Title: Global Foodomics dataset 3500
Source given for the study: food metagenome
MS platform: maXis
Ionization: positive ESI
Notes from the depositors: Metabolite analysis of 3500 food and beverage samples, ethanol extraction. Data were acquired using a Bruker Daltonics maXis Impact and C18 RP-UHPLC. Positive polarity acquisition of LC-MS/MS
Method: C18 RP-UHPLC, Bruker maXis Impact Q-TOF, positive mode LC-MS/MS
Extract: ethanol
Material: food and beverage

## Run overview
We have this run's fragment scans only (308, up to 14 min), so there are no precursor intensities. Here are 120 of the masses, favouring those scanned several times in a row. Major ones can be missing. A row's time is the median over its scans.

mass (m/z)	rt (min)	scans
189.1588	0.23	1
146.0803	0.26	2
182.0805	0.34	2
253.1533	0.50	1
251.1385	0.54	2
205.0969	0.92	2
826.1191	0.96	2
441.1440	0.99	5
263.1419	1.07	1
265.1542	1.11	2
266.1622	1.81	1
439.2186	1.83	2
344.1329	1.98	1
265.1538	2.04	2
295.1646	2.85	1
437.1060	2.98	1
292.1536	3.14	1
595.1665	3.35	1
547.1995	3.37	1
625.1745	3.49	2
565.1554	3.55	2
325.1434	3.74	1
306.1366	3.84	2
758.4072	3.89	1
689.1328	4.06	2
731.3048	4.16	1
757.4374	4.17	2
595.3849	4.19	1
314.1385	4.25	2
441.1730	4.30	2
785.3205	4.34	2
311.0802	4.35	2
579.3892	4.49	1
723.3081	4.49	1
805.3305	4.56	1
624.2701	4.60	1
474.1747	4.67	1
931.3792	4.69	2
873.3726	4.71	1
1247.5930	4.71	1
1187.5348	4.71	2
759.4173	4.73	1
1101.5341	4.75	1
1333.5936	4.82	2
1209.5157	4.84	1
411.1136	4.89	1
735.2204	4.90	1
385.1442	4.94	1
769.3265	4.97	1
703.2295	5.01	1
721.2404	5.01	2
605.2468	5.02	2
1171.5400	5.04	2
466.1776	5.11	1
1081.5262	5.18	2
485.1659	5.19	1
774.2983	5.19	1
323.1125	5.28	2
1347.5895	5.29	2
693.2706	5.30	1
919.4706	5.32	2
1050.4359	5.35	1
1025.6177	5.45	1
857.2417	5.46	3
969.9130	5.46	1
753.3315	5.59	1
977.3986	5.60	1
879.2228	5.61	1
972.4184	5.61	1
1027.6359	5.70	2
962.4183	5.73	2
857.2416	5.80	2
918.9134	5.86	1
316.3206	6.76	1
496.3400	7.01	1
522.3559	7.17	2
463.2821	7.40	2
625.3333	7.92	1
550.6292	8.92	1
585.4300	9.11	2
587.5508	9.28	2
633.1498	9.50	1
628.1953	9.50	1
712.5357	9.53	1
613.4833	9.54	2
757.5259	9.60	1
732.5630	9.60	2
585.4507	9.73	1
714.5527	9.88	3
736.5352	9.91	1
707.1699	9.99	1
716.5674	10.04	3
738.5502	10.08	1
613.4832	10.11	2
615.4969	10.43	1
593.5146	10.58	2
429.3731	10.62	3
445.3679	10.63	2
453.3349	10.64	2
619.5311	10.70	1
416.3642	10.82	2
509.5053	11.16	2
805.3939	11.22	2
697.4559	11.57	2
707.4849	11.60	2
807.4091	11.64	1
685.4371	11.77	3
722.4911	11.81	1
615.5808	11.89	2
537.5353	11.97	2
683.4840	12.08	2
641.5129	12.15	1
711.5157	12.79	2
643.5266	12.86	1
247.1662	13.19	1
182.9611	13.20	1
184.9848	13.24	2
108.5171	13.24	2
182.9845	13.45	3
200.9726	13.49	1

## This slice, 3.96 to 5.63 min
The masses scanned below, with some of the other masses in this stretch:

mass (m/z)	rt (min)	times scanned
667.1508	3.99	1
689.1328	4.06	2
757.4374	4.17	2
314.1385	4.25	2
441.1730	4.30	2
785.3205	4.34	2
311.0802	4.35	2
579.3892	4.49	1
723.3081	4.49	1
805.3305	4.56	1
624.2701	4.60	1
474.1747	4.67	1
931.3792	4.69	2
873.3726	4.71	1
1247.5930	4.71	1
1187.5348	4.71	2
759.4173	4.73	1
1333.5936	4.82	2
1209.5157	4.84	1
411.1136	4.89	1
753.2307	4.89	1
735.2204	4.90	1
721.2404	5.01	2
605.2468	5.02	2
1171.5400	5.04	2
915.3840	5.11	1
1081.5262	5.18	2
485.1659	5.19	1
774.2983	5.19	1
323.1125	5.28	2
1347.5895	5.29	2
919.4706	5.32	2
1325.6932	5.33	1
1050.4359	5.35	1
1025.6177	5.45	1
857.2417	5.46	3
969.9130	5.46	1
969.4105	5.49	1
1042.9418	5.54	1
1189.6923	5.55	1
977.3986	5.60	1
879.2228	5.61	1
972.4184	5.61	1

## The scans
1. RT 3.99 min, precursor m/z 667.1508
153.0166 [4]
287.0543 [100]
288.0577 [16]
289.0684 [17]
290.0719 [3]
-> [M+H]+ of C29H30O18; a weak lead is Luteolin 7-O-(2-apiosyl-6-malonyl)-glucoside, O=C(O)CC(=O)OCC1OC(Oc2cc(O)c3c(=O)cc(-c4ccc(O)c(O)c4)oc3c2)C(OC2OCC(O)(CO)C2O)C(O)C1O or something close to it. (p = 0.51). Likely class: Flavonoids.
Peak formulas, by exact mass:
m/z 289.0684 C15H13O6+
m/z 287.0543 C15H11O6+
m/z 153.0166 C7H5O4+
Candidates, with the chance of each:
Luteolin 7-O-(2-apiosyl-6-malonyl)-glucoside, O=C(O)CC(=O)OCC1OC(Oc2cc(O)c3c(=O)cc(-c4ccc(O)c(O)c4)oc3c2)C(OC2OCC(O)(CO)C2O)C(O)C1O as [M+H]+: 0.32
Cyanidin 3-(6''-malonylsambubioside), O=C(O)CC(=O)OCC1OC(Oc2cc3c(O)cc(O)cc3[o+]c2-c2ccc(O)c(O)c2)C(OC2OCC(O)C(O)C2O)C(O)C1O as [M]+: 0.08
not listed: 0.60

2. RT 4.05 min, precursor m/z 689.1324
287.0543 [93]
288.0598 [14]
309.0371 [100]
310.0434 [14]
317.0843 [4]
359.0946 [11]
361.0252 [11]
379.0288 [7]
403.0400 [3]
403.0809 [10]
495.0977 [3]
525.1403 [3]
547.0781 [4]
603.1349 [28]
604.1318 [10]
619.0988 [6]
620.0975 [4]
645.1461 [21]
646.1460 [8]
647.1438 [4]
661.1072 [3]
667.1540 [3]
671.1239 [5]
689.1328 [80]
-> Comes out with scan 1, and together they fit one molecule, C29H30O18, as [M+H]+ there and [M+Na]+ here. [M+Na]+ of C29H30O18; a weak lead is Luteolin 7-O-(2-apiosyl-6-malonyl)-glucoside, O=C(O)CC(=O)OCC1OC(Oc2cc(O)c3c(=O)cc(-c4ccc(O)c(O)c4)oc3c2)C(OC2OCC(O)(CO)C2O)C(O)C1O or something close to it. (p = 0.52).
Peak formulas, by exact mass:
m/z 689.1328 C29H30NaO18+ precursor
m/z 603.1349 C28H27O15+
m/z 287.0543 C15H11O6+
Candidates for C29H30O18 [M+Na]+, with the chance of each:
Luteolin 7-O-(2-apiosyl-6-malonyl)-glucoside, O=C(O)CC(=O)OCC1OC(Oc2cc(O)c3c(=O)cc(-c4ccc(O)c(O)c4)oc3c2)C(OC2OCC(O)(CO)C2O)C(O)C1O: 0.21
not listed: 0.79

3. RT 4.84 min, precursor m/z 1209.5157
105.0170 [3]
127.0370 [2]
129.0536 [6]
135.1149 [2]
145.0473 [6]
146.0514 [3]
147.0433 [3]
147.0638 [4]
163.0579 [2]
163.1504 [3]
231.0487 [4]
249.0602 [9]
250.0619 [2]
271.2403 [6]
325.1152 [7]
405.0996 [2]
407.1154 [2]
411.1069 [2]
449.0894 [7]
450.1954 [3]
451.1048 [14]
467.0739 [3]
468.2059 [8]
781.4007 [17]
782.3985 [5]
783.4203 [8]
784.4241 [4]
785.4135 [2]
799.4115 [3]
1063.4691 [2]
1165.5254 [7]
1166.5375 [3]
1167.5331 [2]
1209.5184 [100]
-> Losses from the precursor: CO2 to 1165.5254. By mass alone: 105.0170 C3H5O4+.

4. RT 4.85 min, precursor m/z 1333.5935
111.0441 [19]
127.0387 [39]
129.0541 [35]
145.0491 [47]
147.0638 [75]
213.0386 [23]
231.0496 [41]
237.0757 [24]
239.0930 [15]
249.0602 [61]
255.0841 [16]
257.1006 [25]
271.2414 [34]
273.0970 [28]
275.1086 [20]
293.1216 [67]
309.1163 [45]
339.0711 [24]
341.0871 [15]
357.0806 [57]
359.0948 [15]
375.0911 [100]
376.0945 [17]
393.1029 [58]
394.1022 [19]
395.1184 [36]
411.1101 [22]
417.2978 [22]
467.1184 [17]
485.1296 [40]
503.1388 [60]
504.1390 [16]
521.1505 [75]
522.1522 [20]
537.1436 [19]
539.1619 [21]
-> By mass alone: 111.0441 C6H7O2+.

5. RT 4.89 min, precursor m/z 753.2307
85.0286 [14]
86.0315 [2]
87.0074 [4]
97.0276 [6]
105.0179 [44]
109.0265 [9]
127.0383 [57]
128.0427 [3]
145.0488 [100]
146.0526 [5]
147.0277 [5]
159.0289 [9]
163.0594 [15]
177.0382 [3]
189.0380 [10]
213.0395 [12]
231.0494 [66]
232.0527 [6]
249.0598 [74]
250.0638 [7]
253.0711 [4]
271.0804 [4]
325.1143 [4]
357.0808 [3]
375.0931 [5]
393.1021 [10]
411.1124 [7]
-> Ion C27H45O24+, likely [M+H]+ of C27H44O24; structure open. (p = 0.85).
Peak formulas, by exact mass:
m/z 411.1124 C15H23O13+
m/z 393.1021 C15H21O12+
m/z 271.0804 C12H15O7+
m/z 253.0711 C12H13O6+
m/z 249.0598 C9H13O8+
m/z 231.0494 C9H11O7+
m/z 213.0395 C9H9O6+
m/z 189.0380 C7H9O6+
m/z 163.0594 C6H11O5+
m/z 159.0289 C6H7O5+
m/z 147.0277 C5H7O5+
m/z 145.0488 C6H9O4+
m/z 127.0383 C6H7O3+
m/z 105.0179 C3H5O4+
m/z 97.0276 C5H5O2+
m/z 87.0074 C3H3O3+
m/z 85.0286 C4H5O2+

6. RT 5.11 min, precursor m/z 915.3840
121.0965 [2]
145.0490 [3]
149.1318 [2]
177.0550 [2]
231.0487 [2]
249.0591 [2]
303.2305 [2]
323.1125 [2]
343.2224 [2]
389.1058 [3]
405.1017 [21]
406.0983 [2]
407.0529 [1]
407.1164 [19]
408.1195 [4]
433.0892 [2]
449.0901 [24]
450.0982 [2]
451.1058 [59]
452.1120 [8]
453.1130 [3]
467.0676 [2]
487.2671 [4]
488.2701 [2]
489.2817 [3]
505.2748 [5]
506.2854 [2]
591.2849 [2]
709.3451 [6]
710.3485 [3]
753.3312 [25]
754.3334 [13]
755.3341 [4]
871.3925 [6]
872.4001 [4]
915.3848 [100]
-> Losses from the precursor: CO2 to 871.3925, C6H10O5 to 753.3312.

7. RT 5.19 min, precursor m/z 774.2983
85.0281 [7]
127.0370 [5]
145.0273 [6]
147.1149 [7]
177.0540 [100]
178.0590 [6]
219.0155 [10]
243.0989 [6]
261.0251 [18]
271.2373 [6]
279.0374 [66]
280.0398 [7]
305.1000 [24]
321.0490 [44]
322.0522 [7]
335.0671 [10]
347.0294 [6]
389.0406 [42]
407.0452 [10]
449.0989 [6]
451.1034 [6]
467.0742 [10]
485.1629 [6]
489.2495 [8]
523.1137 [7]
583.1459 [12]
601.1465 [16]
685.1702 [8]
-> Tentative composition C38H48NO16+. (p = 0.69).
Peak formulas, by exact mass:
m/z 583.1459 C29H27O13+
m/z 485.1629 C22H29O12+
m/z 305.1000 C16H17O6+
m/z 279.0374 C12H9NO7+•
m/z 261.0251 C12H7NO6+•
m/z 243.0989 C15H15O3+
m/z 177.0540 C10H9O3+
m/z 145.0273 C9H5O2+
m/z 85.0281 C4H5O2+

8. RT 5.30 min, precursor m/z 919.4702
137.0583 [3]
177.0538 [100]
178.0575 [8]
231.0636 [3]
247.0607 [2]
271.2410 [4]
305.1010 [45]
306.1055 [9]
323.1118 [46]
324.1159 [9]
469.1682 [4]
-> Tentative composition C46H72NaO17+. This ion alone may not settle the call. (p = 0.57).
Peak formulas, by exact mass:
m/z 323.1118 C16H19O7+
m/z 305.1010 C16H17O6+
m/z 177.0538 C10H9O3+

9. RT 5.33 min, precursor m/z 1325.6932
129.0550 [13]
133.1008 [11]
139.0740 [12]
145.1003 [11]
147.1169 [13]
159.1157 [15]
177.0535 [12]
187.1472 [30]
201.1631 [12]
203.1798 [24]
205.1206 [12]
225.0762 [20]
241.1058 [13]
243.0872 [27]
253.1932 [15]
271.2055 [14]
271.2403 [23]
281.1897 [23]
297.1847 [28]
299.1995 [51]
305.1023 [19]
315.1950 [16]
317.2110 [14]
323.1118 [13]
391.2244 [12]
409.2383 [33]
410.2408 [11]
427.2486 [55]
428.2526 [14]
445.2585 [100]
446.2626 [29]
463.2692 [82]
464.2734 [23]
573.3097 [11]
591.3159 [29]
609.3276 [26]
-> By mass alone: 159.1157 C12H15+, 147.1169 C11H15+, 145.1003 C11H13+, 133.1008 C10H13+.

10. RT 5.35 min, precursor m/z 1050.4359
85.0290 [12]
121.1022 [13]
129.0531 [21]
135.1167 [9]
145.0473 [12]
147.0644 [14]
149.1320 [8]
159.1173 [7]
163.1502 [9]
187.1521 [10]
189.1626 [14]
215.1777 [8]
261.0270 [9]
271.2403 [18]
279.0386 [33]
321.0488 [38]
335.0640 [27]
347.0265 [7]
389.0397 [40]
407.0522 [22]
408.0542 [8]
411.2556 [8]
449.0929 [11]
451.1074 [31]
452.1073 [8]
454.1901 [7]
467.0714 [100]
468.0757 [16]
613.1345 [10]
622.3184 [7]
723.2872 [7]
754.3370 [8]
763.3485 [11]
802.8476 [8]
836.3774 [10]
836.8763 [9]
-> By mass alone: 149.1320 C11H17+, 135.1167 C10H15+, 85.0290 C4H5O2+.

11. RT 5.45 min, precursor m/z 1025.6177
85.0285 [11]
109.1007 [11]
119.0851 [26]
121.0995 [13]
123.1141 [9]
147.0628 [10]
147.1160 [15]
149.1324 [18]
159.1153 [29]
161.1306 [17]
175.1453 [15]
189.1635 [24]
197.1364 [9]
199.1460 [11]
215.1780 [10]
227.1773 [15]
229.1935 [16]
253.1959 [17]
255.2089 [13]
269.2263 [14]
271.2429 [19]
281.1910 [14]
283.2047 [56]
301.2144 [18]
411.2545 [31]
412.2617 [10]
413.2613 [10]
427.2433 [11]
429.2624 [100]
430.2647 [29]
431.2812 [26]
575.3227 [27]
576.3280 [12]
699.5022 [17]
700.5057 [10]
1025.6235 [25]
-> By mass alone: 149.1324 C11H17+, 147.1160 C11H15+, 119.0851 C9H11+, 109.1007 C8H13+, 85.0285 C4H5O2+.

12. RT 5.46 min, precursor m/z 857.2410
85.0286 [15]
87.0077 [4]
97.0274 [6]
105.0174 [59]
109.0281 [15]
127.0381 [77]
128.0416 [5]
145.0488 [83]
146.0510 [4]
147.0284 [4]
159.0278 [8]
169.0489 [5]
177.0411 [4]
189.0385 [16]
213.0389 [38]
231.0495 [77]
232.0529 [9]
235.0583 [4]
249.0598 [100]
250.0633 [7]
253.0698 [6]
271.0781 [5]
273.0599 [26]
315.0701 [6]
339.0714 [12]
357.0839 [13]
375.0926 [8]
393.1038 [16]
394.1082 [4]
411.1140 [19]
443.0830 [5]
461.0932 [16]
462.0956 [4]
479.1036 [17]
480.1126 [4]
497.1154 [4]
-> By mass alone: 105.0174 C3H5O4+, 85.0286 C4H5O2+.

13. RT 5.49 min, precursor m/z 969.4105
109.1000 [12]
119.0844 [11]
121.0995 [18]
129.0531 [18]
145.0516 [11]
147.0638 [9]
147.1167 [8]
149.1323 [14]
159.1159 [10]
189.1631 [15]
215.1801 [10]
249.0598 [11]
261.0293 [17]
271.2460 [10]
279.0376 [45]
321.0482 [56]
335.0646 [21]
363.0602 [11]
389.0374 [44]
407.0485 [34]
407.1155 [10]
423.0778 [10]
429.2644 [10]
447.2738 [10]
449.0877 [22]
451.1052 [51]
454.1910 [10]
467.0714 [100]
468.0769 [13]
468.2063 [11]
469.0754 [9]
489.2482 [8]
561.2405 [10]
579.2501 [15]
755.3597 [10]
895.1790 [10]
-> By mass alone: 159.1159 C12H15+, 149.1323 C11H17+, 147.1167 C11H15+, 119.0844 C9H11+.

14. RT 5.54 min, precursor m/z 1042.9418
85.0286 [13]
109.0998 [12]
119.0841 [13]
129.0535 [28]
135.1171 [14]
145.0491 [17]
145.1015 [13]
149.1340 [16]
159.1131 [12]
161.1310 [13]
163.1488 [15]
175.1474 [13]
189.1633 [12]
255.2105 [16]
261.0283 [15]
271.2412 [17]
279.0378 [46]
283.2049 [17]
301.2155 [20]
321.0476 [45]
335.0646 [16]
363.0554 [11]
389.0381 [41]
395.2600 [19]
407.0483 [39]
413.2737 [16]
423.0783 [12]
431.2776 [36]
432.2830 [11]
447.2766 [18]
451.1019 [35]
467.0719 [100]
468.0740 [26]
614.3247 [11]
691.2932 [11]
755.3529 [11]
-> By mass alone: 145.1015 C11H13+, 135.1171 C10H15+, 85.0286 C4H5O2+.

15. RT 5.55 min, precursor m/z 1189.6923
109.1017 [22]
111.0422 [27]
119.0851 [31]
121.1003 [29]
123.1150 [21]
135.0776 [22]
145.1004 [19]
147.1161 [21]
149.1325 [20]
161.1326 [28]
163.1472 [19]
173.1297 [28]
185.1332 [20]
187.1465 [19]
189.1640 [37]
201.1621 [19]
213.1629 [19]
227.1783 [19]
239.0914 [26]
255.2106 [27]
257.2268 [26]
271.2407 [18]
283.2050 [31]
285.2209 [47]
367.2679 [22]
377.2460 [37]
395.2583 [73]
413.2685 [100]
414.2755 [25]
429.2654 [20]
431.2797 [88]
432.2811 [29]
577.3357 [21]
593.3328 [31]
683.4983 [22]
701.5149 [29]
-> By mass alone: 163.1472 C12H19+, 161.1326 C12H17+, 149.1325 C11H17+, 147.1161 C11H15+, 145.1004 C11H13+, 121.1003 C9H13+, 119.0851 C9H11+, 109.1017 C8H13+.

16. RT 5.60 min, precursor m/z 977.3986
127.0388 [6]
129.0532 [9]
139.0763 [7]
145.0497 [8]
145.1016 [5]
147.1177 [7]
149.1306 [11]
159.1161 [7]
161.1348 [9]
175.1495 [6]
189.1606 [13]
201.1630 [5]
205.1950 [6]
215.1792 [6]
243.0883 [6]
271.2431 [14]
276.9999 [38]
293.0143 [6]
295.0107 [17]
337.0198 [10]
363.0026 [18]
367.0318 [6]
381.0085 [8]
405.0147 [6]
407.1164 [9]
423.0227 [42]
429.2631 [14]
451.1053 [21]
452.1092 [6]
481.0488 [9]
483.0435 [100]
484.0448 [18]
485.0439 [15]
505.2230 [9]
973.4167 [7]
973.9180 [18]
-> By mass alone: 159.1161 C12H15+, 145.1016 C11H13+, 127.0388 C6H7O3+.

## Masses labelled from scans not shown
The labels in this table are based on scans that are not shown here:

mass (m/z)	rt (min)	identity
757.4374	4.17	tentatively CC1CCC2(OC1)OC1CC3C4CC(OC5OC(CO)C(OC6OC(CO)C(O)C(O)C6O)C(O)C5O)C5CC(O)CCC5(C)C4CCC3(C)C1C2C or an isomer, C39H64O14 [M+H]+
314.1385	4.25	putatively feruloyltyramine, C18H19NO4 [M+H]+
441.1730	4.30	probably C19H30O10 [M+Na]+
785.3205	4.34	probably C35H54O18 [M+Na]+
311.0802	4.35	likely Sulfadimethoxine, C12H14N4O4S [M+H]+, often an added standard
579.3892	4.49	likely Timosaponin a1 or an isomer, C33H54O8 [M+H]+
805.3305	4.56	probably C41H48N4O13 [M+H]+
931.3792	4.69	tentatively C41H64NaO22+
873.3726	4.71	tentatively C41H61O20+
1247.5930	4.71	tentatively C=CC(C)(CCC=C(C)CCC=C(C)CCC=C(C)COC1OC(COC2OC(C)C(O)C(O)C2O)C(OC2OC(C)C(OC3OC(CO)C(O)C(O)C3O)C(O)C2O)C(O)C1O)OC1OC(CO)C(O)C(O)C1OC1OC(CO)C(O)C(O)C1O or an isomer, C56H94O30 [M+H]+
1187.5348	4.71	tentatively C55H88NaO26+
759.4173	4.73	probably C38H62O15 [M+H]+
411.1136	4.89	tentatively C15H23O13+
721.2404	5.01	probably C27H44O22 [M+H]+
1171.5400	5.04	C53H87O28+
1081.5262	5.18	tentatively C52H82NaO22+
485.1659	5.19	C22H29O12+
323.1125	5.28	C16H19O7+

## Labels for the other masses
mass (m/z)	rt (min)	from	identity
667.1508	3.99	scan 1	tentatively Luteolin 7-O-(2-apiosyl-6-malonyl)-glucoside or an isomer, C29H30O18 [M+H]+
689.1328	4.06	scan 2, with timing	probably [M+Na]+ of the molecule that gives 667.1508 (tentatively Luteolin 7-O-(2-apiosyl-6-malonyl)-glucoside or an isomer)
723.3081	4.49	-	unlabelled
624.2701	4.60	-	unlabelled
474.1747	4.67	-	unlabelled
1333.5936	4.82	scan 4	unlabelled
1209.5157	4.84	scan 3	unlabelled
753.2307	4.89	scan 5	probably C27H44O24 [M+H]+
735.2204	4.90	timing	probably [M+H-H2O]+ of the molecule that gives 753.2307 (C27H44O24)
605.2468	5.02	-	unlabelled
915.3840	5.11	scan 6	unlabelled
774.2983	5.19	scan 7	tentatively C38H48NO16+
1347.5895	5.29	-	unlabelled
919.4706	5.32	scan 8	tentatively C46H72NaO17+
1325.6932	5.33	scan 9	unlabelled
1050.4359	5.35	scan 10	unlabelled
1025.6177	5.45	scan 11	unlabelled
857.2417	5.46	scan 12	unlabelled
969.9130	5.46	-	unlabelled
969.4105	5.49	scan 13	unlabelled
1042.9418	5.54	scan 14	unlabelled
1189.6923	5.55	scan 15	unlabelled
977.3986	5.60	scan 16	unlabelled
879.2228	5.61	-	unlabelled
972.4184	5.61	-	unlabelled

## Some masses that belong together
- At 3.99 min, 2 masses probably come from one molecule, tentatively Luteolin 7-O-(2-apiosyl-6-malonyl)-glucoside or an isomer (C29H30O18): 667.1508 [M+H]+ and 689.1328 [M+Na]+.
- At 4.89 min, 2 masses probably come from one molecule, C27H44O24: 753.2307 [M+H]+ and 735.2204 [M+H-H2O]+.